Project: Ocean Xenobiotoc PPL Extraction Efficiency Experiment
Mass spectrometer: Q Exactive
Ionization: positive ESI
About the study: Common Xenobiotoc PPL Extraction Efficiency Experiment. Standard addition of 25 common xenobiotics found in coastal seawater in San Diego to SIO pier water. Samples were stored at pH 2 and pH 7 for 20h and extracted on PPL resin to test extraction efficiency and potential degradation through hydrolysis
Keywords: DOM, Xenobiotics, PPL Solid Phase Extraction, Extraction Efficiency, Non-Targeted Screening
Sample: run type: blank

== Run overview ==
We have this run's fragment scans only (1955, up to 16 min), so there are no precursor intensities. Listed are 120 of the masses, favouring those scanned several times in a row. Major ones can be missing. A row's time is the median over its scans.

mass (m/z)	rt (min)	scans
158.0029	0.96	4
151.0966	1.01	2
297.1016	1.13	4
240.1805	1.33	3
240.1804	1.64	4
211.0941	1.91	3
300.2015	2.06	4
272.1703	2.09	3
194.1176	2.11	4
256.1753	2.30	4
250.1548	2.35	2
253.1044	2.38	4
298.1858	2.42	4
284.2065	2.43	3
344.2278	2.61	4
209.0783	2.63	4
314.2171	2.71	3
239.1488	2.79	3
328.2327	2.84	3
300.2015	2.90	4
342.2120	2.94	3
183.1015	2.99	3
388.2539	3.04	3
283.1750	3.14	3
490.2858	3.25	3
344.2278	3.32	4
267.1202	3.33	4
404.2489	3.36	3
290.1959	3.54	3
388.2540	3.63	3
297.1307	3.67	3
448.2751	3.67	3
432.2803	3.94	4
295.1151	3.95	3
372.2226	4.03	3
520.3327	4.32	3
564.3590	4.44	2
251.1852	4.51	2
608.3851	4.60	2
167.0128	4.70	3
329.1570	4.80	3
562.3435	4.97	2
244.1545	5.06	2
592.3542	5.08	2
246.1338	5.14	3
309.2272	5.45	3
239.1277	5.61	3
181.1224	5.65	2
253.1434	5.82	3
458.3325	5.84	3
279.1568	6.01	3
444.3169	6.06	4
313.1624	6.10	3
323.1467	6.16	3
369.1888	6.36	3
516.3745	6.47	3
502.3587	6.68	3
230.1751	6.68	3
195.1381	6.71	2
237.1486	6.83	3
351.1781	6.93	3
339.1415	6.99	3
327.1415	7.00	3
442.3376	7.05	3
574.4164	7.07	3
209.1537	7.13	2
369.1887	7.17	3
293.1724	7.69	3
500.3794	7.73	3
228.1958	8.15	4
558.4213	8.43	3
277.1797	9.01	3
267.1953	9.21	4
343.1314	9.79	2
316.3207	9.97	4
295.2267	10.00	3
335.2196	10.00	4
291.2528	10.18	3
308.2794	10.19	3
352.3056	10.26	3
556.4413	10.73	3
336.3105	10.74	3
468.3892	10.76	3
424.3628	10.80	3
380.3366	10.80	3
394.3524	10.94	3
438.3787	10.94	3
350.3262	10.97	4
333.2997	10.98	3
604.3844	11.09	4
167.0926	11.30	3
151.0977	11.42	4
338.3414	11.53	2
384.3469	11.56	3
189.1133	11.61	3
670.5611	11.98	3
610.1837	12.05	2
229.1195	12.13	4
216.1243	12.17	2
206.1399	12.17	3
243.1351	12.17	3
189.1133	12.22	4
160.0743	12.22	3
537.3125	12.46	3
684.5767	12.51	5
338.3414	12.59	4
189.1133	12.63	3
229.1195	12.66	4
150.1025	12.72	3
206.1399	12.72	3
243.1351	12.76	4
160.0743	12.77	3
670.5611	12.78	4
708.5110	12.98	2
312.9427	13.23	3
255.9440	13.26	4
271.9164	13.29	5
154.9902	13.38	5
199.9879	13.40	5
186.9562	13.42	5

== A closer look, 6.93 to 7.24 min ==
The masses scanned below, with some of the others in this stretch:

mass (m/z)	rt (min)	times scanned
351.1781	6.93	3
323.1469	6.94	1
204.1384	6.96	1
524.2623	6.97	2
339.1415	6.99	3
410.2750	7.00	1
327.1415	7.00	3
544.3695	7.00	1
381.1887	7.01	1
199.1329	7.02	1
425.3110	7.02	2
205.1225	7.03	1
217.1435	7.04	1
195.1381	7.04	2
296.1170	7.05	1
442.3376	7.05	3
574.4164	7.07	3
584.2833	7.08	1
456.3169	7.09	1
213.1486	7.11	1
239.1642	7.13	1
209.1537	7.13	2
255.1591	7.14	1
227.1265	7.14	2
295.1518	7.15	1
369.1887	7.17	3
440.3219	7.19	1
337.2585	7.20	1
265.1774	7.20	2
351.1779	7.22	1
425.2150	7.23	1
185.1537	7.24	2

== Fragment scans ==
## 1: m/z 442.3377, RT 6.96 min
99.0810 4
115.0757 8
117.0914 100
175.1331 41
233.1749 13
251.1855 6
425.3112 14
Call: [M+NH4]+ of C21H44O8, probably PPG (7), CC(O)COC(C)COC(C)COC(C)COC(C)COC(C)COC(C)CO. Estimated probability 0.76. Likely class: Organooxygen compounds.
Possible structures for C21H44O8 [M+NH4]+ (probability):
- 0.76 PPG (7), CC(O)COC(C)COC(C)COC(C)COC(C)COC(C)COC(C)CO
- 0.04 CC(O)COCC(C)OCC(C)OCC(C)OCC(C)OCC(C)OCC(C)O
- 0.20 other
Peak formulas, by exact mass:
- m/z 425.3112 C21H45O8+ (loss of NH3)
- m/z 251.1855 C12H27O5+
- m/z 233.1749 C12H25O4+
- m/z 175.1331 C9H19O3+
- m/z 117.0914 C6H13O2+
- m/z 115.0757 C6H11O2+

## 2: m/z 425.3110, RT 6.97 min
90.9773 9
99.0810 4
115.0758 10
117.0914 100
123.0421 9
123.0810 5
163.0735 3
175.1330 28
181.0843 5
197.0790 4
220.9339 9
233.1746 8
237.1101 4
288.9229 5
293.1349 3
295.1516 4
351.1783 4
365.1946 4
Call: Comes out with scan 1, and the two masses fit one molecule, C21H44O8, as [M+NH4]+ there and [M+H]+ here. Likely PPG (7), CC(O)COC(C)COC(C)COC(C)COC(C)COC(C)COC(C)CO or a close isomer (C21H44O8, [M+H]+). Estimated probability 0.81.
Possible structures for C21H44O8 [M+H]+ (probability):
- 0.50 PPG (7), CC(O)COC(C)COC(C)COC(C)COC(C)COC(C)COC(C)CO
- 0.50 other
Peak formulas, by exact mass:
- m/z 233.1746 C12H25O4+
- m/z 175.1330 C9H19O3+
- m/z 117.0914 C6H13O2+
- m/z 115.0758 C6H11O2+
- m/z 99.0810 C6H11O+

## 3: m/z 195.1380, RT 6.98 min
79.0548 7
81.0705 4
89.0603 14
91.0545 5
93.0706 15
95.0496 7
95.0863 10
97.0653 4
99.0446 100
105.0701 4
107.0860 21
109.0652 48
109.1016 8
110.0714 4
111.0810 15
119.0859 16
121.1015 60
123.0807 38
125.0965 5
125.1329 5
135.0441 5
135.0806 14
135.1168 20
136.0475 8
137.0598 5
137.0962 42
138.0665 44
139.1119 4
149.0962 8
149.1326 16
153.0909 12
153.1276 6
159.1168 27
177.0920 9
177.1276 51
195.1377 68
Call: The ion is C12H19O2+. Estimated probability 1.00.
Peak formulas, by exact mass:
- m/z 195.1377 C12H19O2+ precursor
- m/z 177.1276 C12H17O+ (loss of H2O)
- m/z 159.1168 C12H15+ (loss of 2 H2O)
- m/z 153.1276 C10H17O+ (loss of C2H2O)
- m/z 153.0909 C9H13O2+ (loss of C3H6)
- m/z 149.1326 C11H17+ (loss of CH2O2)
- m/z 149.0962 C10H13O+ (loss of C2H6O)
- m/z 139.1119 C9H15O+ (loss of C3H4O)
- m/z 137.0962 C9H13O+ (loss of C3H6O)
- m/z 137.0598 C8H9O2+ (loss of C4H10)
- m/z 135.1168 C10H15+ (loss of C2H4O2)
- m/z 135.0806 C9H11O+ (loss of C3H8O)
- m/z 125.1329 C9H17+ (loss of C3H2O2)
- m/z 125.0965 C8H13O+ (loss of C4H6O)
- m/z 121.1015 C9H13+ (loss of C3H6O2)
- m/z 119.0859 C9H11+ (loss of C3H8O2)
- m/z 111.0810 C7H11O+ (loss of C5H8O)
- m/z 109.1016 C8H13+ (loss of C4H6O2)
- m/z 109.0652 C7H9O+ (loss of C5H10O)
- m/z 107.0860 C8H11+ (loss of C4H8O2)
- m/z 105.0701 C8H9+ (loss of C4H10O2)
- m/z 99.0446 C5H7O2+ (loss of C7H12)
- m/z 97.0653 C6H9O+ (loss of C6H10O)
- m/z 95.0863 C7H11+
- m/z 95.0496 C6H7O+
- m/z 93.0706 C7H9+
- m/z 91.0545 C7H7+
- m/z 81.0705 C6H9+
- m/z 79.0548 C6H7+

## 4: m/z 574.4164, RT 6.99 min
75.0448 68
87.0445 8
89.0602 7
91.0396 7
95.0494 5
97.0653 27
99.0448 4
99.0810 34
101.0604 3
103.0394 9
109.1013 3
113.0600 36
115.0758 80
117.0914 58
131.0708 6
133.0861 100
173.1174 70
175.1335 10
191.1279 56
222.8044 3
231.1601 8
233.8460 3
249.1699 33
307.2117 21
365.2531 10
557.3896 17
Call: Likely formula C27H56O11 ([M+NH4]+, ion C27H60NO11+). Estimated probability 0.96.
Peak formulas, by exact mass:
- m/z 557.3896 C27H57O11+ (loss of NH3)
- m/z 307.2117 C15H31O6+
- m/z 249.1699 C12H25O5+
- m/z 231.1601 C12H23O4+
- m/z 191.1279 C9H19O4+
- m/z 175.1335 C9H19O3+
- m/z 173.1174 C9H17O3+
- m/z 133.0861 C6H13O3+
- m/z 131.0708 C6H11O3+
- m/z 117.0914 C6H13O2+
- m/z 115.0758 C6H11O2+
- m/z 113.0600 C6H9O2+
- m/z 103.0394 C4H7O3+
- m/z 99.0810 C6H11O+
- m/z 99.0448 C5H7O2+
- m/z 97.0653 C6H9O+
- m/z 95.0494 C6H7O+
- m/z 91.0396 C3H7O3+
- m/z 89.0602 C4H9O2+
- m/z 87.0445 C4H7O2+
- m/z 75.0448 C3H7O2+

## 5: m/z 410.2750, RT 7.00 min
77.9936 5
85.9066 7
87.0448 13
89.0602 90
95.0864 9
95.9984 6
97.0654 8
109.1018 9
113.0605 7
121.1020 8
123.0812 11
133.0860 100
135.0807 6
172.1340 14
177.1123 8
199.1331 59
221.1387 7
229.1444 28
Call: Ion formula probably C19H40NO8+. Estimated probability 0.67.
Peak formulas, by exact mass:
- m/z 221.1387 C10H21O5+
- m/z 199.1331 C11H19O3+
- m/z 177.1123 C8H17O4+
- m/z 172.1340 C9H18NO2+
- m/z 135.0807 C9H11O+
- m/z 133.0860 C6H13O3+
- m/z 121.1020 C9H13+
- m/z 113.0605 C6H9O2+
- m/z 109.1018 C8H13+
- m/z 97.0654 C6H9O+
- m/z 95.0864 C7H11+
- m/z 89.0602 C4H9O2+
- m/z 87.0448 C4H7O2+

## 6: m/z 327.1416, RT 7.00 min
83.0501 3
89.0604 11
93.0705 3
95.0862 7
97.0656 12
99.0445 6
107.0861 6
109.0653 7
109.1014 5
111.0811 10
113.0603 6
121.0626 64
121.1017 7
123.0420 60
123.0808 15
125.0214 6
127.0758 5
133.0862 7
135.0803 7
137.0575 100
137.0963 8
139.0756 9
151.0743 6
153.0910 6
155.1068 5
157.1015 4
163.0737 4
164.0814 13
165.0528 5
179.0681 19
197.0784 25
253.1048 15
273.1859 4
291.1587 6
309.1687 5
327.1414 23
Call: Likely formula C14H24O7 ([M+Na]+, ion C14H24NaO7+). Estimated probability 0.74.
Peak formulas, by exact mass:
- m/z 327.1414 C14H24NaO7+ precursor
- m/z 253.1048 C11H18NaO5+ (loss of C3H6O2)
- m/z 197.0784 C8H14NaO4+
- m/z 179.0681 C8H12NaO3+
- m/z 165.0528 C7H10NaO3+
- m/z 155.1068 C9H15O2+
- m/z 153.0910 C9H13O2+
- m/z 151.0743 C7H12NaO2+
- m/z 139.0756 C8H11O2+
- m/z 137.0963 C9H13O+
- m/z 137.0575 C6H10NaO2+
- m/z 135.0803 C9H11O+
- m/z 133.0862 C6H13O3+
- m/z 127.0758 C7H11O2+
- m/z 125.0214 C4H6NaO3+
- m/z 123.0420 C5H8NaO2+
- m/z 121.1017 C9H13+
- m/z 121.0626 C6H10NaO+
- m/z 113.0603 C6H9O2+
- m/z 111.0811 C7H11O+
- m/z 109.1014 C8H13+
- m/z 109.0653 C7H9O+
- m/z 107.0861 C8H11+
- m/z 99.0445 C5H7O2+
- m/z 97.0656 C6H9O+
- m/z 95.0862 C7H11+
- m/z 89.0604 C4H9O2+

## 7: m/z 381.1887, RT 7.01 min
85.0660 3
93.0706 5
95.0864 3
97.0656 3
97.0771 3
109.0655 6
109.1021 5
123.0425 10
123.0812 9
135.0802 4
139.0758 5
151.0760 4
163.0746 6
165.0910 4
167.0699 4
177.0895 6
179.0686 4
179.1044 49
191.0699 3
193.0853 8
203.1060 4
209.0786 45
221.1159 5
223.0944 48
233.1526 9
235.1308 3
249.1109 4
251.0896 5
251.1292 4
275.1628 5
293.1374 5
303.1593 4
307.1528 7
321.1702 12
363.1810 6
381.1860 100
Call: Low-mass fragments fit 151.0760 C9H11O2+, 109.1021 C8H13+, 109.0655 C7H9O+, 97.0656 C6H9O+, 95.0864 C7H11+, 93.0706 C7H9+. Formula candidates: C18H30NaO7+ 0.35.

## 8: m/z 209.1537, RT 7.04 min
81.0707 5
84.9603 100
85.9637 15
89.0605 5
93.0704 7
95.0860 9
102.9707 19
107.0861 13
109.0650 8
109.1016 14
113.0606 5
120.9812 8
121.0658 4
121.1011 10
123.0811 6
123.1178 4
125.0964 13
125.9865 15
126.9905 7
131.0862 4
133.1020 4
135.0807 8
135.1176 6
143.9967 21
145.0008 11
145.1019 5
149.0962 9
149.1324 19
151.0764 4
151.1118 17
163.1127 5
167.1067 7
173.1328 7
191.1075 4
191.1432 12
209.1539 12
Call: The ion is C13H21O2+. A better scan would help confirm this. Much of the strong signal is not assigned to this ion.

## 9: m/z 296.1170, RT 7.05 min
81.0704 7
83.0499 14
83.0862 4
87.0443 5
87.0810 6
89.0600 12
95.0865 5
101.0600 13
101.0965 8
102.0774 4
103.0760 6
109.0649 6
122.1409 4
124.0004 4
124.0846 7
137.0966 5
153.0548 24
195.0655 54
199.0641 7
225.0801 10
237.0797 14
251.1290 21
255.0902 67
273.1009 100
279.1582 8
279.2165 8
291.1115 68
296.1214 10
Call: Low-mass fragments fit 137.0966 C9H13O+, 109.0649 C7H9O+, 103.0760 C5H11O2+, 101.0965 C6H13O+, 101.0600 C5H9O2+, 89.0600 C4H9O2+, 87.0810 C5H11O+, 87.0443 C4H7O2+, 83.0499 C5H7O+, 81.0704 C6H9+.

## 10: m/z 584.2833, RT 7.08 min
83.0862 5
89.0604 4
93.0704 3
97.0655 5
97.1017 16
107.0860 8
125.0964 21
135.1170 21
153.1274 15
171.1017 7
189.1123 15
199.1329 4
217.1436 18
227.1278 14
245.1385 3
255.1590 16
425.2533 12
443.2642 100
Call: The ion is C25H47NO12P+. Estimated probability 0.99. Likely class: Glycerophospholipids.
Peak formulas, by exact mass:
- m/z 443.2642 C23H39O8+
- m/z 425.2533 C23H37O7+
- m/z 255.1590 C14H23O4+
- m/z 227.1278 C12H19O4+
- m/z 217.1436 C11H21O4+
- m/z 199.1329 C11H19O3+
- m/z 189.1123 C9H17O4+
- m/z 171.1017 C9H15O3+
- m/z 153.1274 C10H17O+
- m/z 135.1170 C10H15+
- m/z 125.0964 C8H13O+
- m/z 107.0860 C8H11+
- m/z 97.1017 C7H13+
- m/z 97.0655 C6H9O+
- m/z 83.0862 C6H11+

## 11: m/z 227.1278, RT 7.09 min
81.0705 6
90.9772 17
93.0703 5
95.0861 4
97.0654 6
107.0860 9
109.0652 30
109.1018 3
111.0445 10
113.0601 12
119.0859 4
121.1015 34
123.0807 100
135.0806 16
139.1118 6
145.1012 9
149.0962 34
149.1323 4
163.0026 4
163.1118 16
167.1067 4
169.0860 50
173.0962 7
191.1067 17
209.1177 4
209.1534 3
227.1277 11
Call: Likely formula C12H18O4 ([M+H]+, ion C12H19O4+). Estimated probability 0.85.
Peak formulas, by exact mass:
- m/z 227.1277 C12H19O4+ precursor
- m/z 209.1177 C12H17O3+ (loss of H2O)
- m/z 191.1067 C12H15O2+ (loss of 2 H2O)
- m/z 173.0962 C12H13O+ (loss of 3 H2O)
- m/z 169.0860 C9H13O3+ (loss of C3H6O)
- m/z 167.1067 C10H15O2+ (loss of C2H4O2)
- m/z 163.1118 C11H15O+ (loss of CH2O2 + H2O)
- m/z 149.1323 C11H17+ (loss of CH2O4)
- m/z 149.0962 C10H13O+ (loss of C2H6O3)
- m/z 145.1012 C11H13+
- m/z 139.1118 C9H15O+ (loss of C3H4O3)
- m/z 135.0806 C9H11O+ (loss of C3H8O3)
- m/z 121.1015 C9H13+
- m/z 119.0859 C9H11+
- m/z 113.0601 C6H9O2+
- m/z 111.0445 C6H7O2+
- m/z 109.0652 C7H9O+
- m/z 107.0860 C8H11+
- m/z 97.0654 C6H9O+
- m/z 95.0861 C7H11+
- m/z 93.0703 C7H9+
- m/z 81.0705 C6H9+

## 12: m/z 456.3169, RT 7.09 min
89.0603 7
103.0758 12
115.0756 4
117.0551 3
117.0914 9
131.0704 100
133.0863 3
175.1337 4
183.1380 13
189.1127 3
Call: Likely formula C21H42O9 ([M+NH4]+, ion C21H46NO9+). Estimated probability 0.97.
Peak formulas, by exact mass:
- m/z 183.1380 C11H19O2+
- m/z 175.1337 C9H19O3+
- m/z 131.0704 C6H11O3+
- m/z 117.0914 C6H13O2+
- m/z 103.0758 C5H11O2+
- m/z 89.0603 C4H9O2+

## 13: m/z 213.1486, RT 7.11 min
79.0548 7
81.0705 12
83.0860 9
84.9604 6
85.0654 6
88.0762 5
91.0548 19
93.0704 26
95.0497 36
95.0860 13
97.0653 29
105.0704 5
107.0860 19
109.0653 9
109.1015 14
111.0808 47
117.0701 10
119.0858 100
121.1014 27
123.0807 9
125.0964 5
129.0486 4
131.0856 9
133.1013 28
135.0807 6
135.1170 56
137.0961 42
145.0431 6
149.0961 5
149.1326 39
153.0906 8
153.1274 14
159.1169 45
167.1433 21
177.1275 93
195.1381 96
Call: Likely formula C12H20O3 ([M+H]+, ion C12H21O3+). Estimated probability 0.88.
Peak formulas, by exact mass:
- m/z 195.1381 C12H19O2+ (loss of H2O)
- m/z 177.1275 C12H17O+ (loss of 2 H2O)
- m/z 167.1433 C11H19O+ (loss of CH2O2)
- m/z 159.1169 C12H15+ (loss of 3 H2O)
- m/z 153.1274 C10H17O+ (loss of C2H4O2)
- m/z 153.0906 C9H13O2+ (loss of C3H8O)
- m/z 149.1326 C11H17+ (loss of CH2O2 + H2O)
- m/z 149.0961 C10H13O+
- m/z 137.0961 C9H13O+ (loss of C3H8O2)
- m/z 135.1170 C10H15+ (loss of C2H6O3)
- m/z 135.0807 C9H11O+
- m/z 133.1013 C10H13+
- m/z 131.0856 C10H11+
- m/z 125.0964 C8H13O+ (loss of C4H8O2)
- m/z 121.1014 C9H13+ (loss of C3H8O3)
- m/z 119.0858 C9H11+
- m/z 117.0701 C9H9+
- m/z 111.0808 C7H11O+
- m/z 109.1015 C8H13+
- m/z 109.0653 C7H9O+
- m/z 107.0860 C8H11+
- m/z 105.0704 C8H9+
- m/z 97.0653 C6H9O+
- m/z 95.0860 C7H11+
- m/z 95.0497 C6H7O+
- m/z 93.0704 C7H9+
- m/z 91.0548 C7H7+
- m/z 85.0654 C5H9O+
- m/z 83.0860 C6H11+
- m/z 81.0705 C6H9+
- m/z 79.0548 C6H7+

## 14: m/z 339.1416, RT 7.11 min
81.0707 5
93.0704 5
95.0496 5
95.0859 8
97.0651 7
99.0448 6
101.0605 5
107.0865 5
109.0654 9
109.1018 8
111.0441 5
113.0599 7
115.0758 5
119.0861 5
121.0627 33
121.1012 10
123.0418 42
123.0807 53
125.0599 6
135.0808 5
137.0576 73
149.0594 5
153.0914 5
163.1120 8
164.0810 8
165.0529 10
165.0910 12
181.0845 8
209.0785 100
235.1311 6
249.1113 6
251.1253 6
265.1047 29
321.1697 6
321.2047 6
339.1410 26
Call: Likely formula C15H24O7 ([M+Na]+, ion C15H24NaO7+). Estimated probability 0.88.
Peak formulas, by exact mass:
- m/z 339.1410 C15H24NaO7+ precursor
- m/z 265.1047 C12H18NaO5+ (loss of C3H6O2)
- m/z 251.1253 C12H20NaO4+ (loss of C3H4O3)
- m/z 249.1113 C12H18NaO4+ (loss of C3H6O3)
- m/z 235.1311 C12H20NaO3+
- m/z 209.0785 C9H14NaO4+
- m/z 181.0845 C8H14NaO3+
- m/z 165.0910 C10H13O2+
- m/z 165.0529 C7H10NaO3+
- m/z 163.1120 C11H15O+
- m/z 153.0914 C9H13O2+
- m/z 149.0594 C9H9O2+
- m/z 137.0576 C6H10NaO2+
- m/z 135.0808 C9H11O+
- m/z 125.0599 C7H9O2+
- m/z 123.0418 C5H8NaO2+
- m/z 121.1012 C9H13+
- m/z 121.0627 C6H10NaO+
- m/z 119.0861 C9H11+
- m/z 115.0758 C6H11O2+
- m/z 113.0599 C6H9O2+
- m/z 111.0441 C6H7O2+
- m/z 109.1018 C8H13+
- m/z 109.0654 C7H9O+
- m/z 107.0865 C8H11+
- m/z 101.0605 C5H9O2+
- m/z 99.0448 C5H7O2+
- m/z 97.0651 C6H9O+
- m/z 95.0859 C7H11+
- m/z 95.0496 C6H7O+
- m/z 93.0704 C7H9+
- m/z 81.0707 C6H9+

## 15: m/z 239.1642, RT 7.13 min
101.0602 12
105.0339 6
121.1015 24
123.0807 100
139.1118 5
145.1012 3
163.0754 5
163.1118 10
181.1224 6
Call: The ion is C14H23O3+. Estimated probability 0.97.
Peak formulas, by exact mass:
- m/z 181.1224 C11H17O2+ (loss of C3H6O)
- m/z 163.1118 C11H15O+ (loss of C3H8O2)
- m/z 139.1118 C9H15O+
- m/z 121.1015 C9H13+
- m/z 105.0339 C7H5O+
- m/z 101.0602 C5H9O2+

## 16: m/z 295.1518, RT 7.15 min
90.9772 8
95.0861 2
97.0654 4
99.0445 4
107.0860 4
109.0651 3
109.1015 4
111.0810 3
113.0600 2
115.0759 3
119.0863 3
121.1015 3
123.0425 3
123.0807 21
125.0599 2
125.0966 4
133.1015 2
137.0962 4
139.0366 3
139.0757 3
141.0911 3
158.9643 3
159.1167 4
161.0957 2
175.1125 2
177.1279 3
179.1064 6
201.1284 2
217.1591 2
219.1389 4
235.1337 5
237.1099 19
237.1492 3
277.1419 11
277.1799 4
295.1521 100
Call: Ion formula probably C14H24NaO5+. Estimated probability 0.60.
Peak formulas, by exact mass:
- m/z 295.1521 C14H24NaO5+ precursor
- m/z 277.1419 C14H22NaO4+ (loss of H2O)
- m/z 237.1492 C14H21O3+
- m/z 237.1099 C11H18NaO4+ (loss of C3H6O)
- m/z 235.1337 C14H19O3+
- m/z 219.1389 C14H19O2+
- m/z 201.1284 C14H17O+
- m/z 179.1064 C11H15O2+
- m/z 177.1279 C12H17O+
- m/z 175.1125 C12H15O+
- m/z 161.0957 C11H13O+
- m/z 159.1167 C12H15+
- m/z 141.0911 C8H13O2+
- m/z 139.0757 C8H11O2+
- m/z 139.0366 C5H8NaO3+
- m/z 137.0962 C9H13O+
- m/z 133.1015 C10H13+
- m/z 125.0966 C8H13O+
- m/z 125.0599 C7H9O2+
- m/z 123.0425 C5H8NaO2+
- m/z 121.1015 C9H13+
- m/z 119.0863 C9H11+
- m/z 115.0759 C6H11O2+
- m/z 113.0600 C6H9O2+
- m/z 111.0810 C7H11O+
- m/z 109.1015 C8H13+
- m/z 109.0651 C7H9O+
- m/z 107.0860 C8H11+
- m/z 99.0445 C5H7O2+
- m/z 97.0654 C6H9O+
- m/z 95.0861 C7H11+

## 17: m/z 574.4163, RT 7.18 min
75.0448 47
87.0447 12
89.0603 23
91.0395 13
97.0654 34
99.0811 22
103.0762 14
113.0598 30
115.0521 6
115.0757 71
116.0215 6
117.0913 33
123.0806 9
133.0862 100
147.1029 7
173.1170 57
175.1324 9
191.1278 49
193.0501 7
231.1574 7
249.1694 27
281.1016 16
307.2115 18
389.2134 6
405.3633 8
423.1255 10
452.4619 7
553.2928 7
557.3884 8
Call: Likely formula C27H56O11 ([M+NH4]+, ion C27H60NO11+). Estimated probability 0.92.
Peak formulas, by exact mass:
- m/z 307.2115 C15H31O6+
- m/z 249.1694 C12H25O5+
- m/z 193.0501 C10H9O4+
- m/z 191.1278 C9H19O4+
- m/z 175.1324 C9H19O3+
- m/z 173.1170 C9H17O3+
- m/z 147.1029 C7H15O3+
- m/z 133.0862 C6H13O3+
- m/z 117.0913 C6H13O2+
- m/z 115.0757 C6H11O2+
- m/z 113.0598 C6H9O2+
- m/z 103.0762 C5H11O2+
- m/z 99.0811 C6H11O+
- m/z 97.0654 C6H9O+
- m/z 91.0395 C3H7O3+
- m/z 89.0603 C4H9O2+
- m/z 87.0447 C4H7O2+
- m/z 75.0448 C3H7O2+

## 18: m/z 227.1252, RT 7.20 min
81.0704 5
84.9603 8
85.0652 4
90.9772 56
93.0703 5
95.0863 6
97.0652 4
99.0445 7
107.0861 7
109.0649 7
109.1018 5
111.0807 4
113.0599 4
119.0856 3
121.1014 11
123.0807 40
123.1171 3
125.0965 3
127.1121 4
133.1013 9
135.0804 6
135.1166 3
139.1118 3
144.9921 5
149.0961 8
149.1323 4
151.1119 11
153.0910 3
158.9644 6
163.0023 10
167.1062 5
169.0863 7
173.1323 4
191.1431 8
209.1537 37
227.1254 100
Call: Ion formula probably C10H20NaO4+. A better scan would help confirm this.

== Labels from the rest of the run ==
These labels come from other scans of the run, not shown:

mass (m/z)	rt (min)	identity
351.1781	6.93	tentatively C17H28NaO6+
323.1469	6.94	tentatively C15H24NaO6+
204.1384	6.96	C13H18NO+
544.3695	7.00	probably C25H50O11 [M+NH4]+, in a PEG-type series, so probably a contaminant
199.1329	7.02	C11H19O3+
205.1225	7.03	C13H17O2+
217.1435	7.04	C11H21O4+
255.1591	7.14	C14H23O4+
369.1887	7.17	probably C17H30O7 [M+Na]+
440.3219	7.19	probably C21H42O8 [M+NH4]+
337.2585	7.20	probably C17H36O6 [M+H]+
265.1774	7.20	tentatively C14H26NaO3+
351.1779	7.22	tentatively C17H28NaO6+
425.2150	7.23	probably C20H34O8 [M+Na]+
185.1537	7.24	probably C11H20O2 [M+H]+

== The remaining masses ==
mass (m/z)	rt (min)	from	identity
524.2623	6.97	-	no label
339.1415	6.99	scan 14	probably C15H24O7 [M+Na]+
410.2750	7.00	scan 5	tentatively C19H40NO8+
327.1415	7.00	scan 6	probably C14H24O7 [M+Na]+
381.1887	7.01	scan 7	no label
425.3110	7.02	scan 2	likely PPG (7) or an isomer, C21H44O8 [M+H]+, usually a lab contaminant
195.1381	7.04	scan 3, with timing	probably [M+H-H2O]+ of the molecule that gives 213.1486 (C12H20O3)
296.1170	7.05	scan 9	no label
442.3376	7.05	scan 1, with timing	probably [M+NH4]+ of the molecule that gives 425.3110 (likely PPG (7) or an isomer), usually a lab contaminant
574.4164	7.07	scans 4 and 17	probably C27H56O11 [M+NH4]+
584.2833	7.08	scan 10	C25H47NO12P+
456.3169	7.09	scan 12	probably C21H42O9 [M+NH4]+, in a PEG-type series, so probably a contaminant
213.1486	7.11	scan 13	probably C12H20O3 [M+H]+
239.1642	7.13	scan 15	C14H23O3+
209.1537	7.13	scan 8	probably C13H21O2+ (the spectrum may be mixed)
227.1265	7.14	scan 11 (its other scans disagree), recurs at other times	probably C12H18O4 [M+H]+ (perhaps background, or a peak's tail)
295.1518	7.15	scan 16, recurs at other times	tentatively C14H24NaO5+ (perhaps background, or a peak's tail)

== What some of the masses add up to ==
- At 7.02 min, 2 masses probably come from one molecule, likely PPG (7) or an isomer (C21H44O8), usually a lab contaminant: 425.3110 [M+H]+ and 442.3376 [M+NH4]+.
- At 7.11 min, 2 masses probably come from one molecule, C12H20O3: 213.1486 [M+H]+ and 195.1381 [M+H-H2O]+.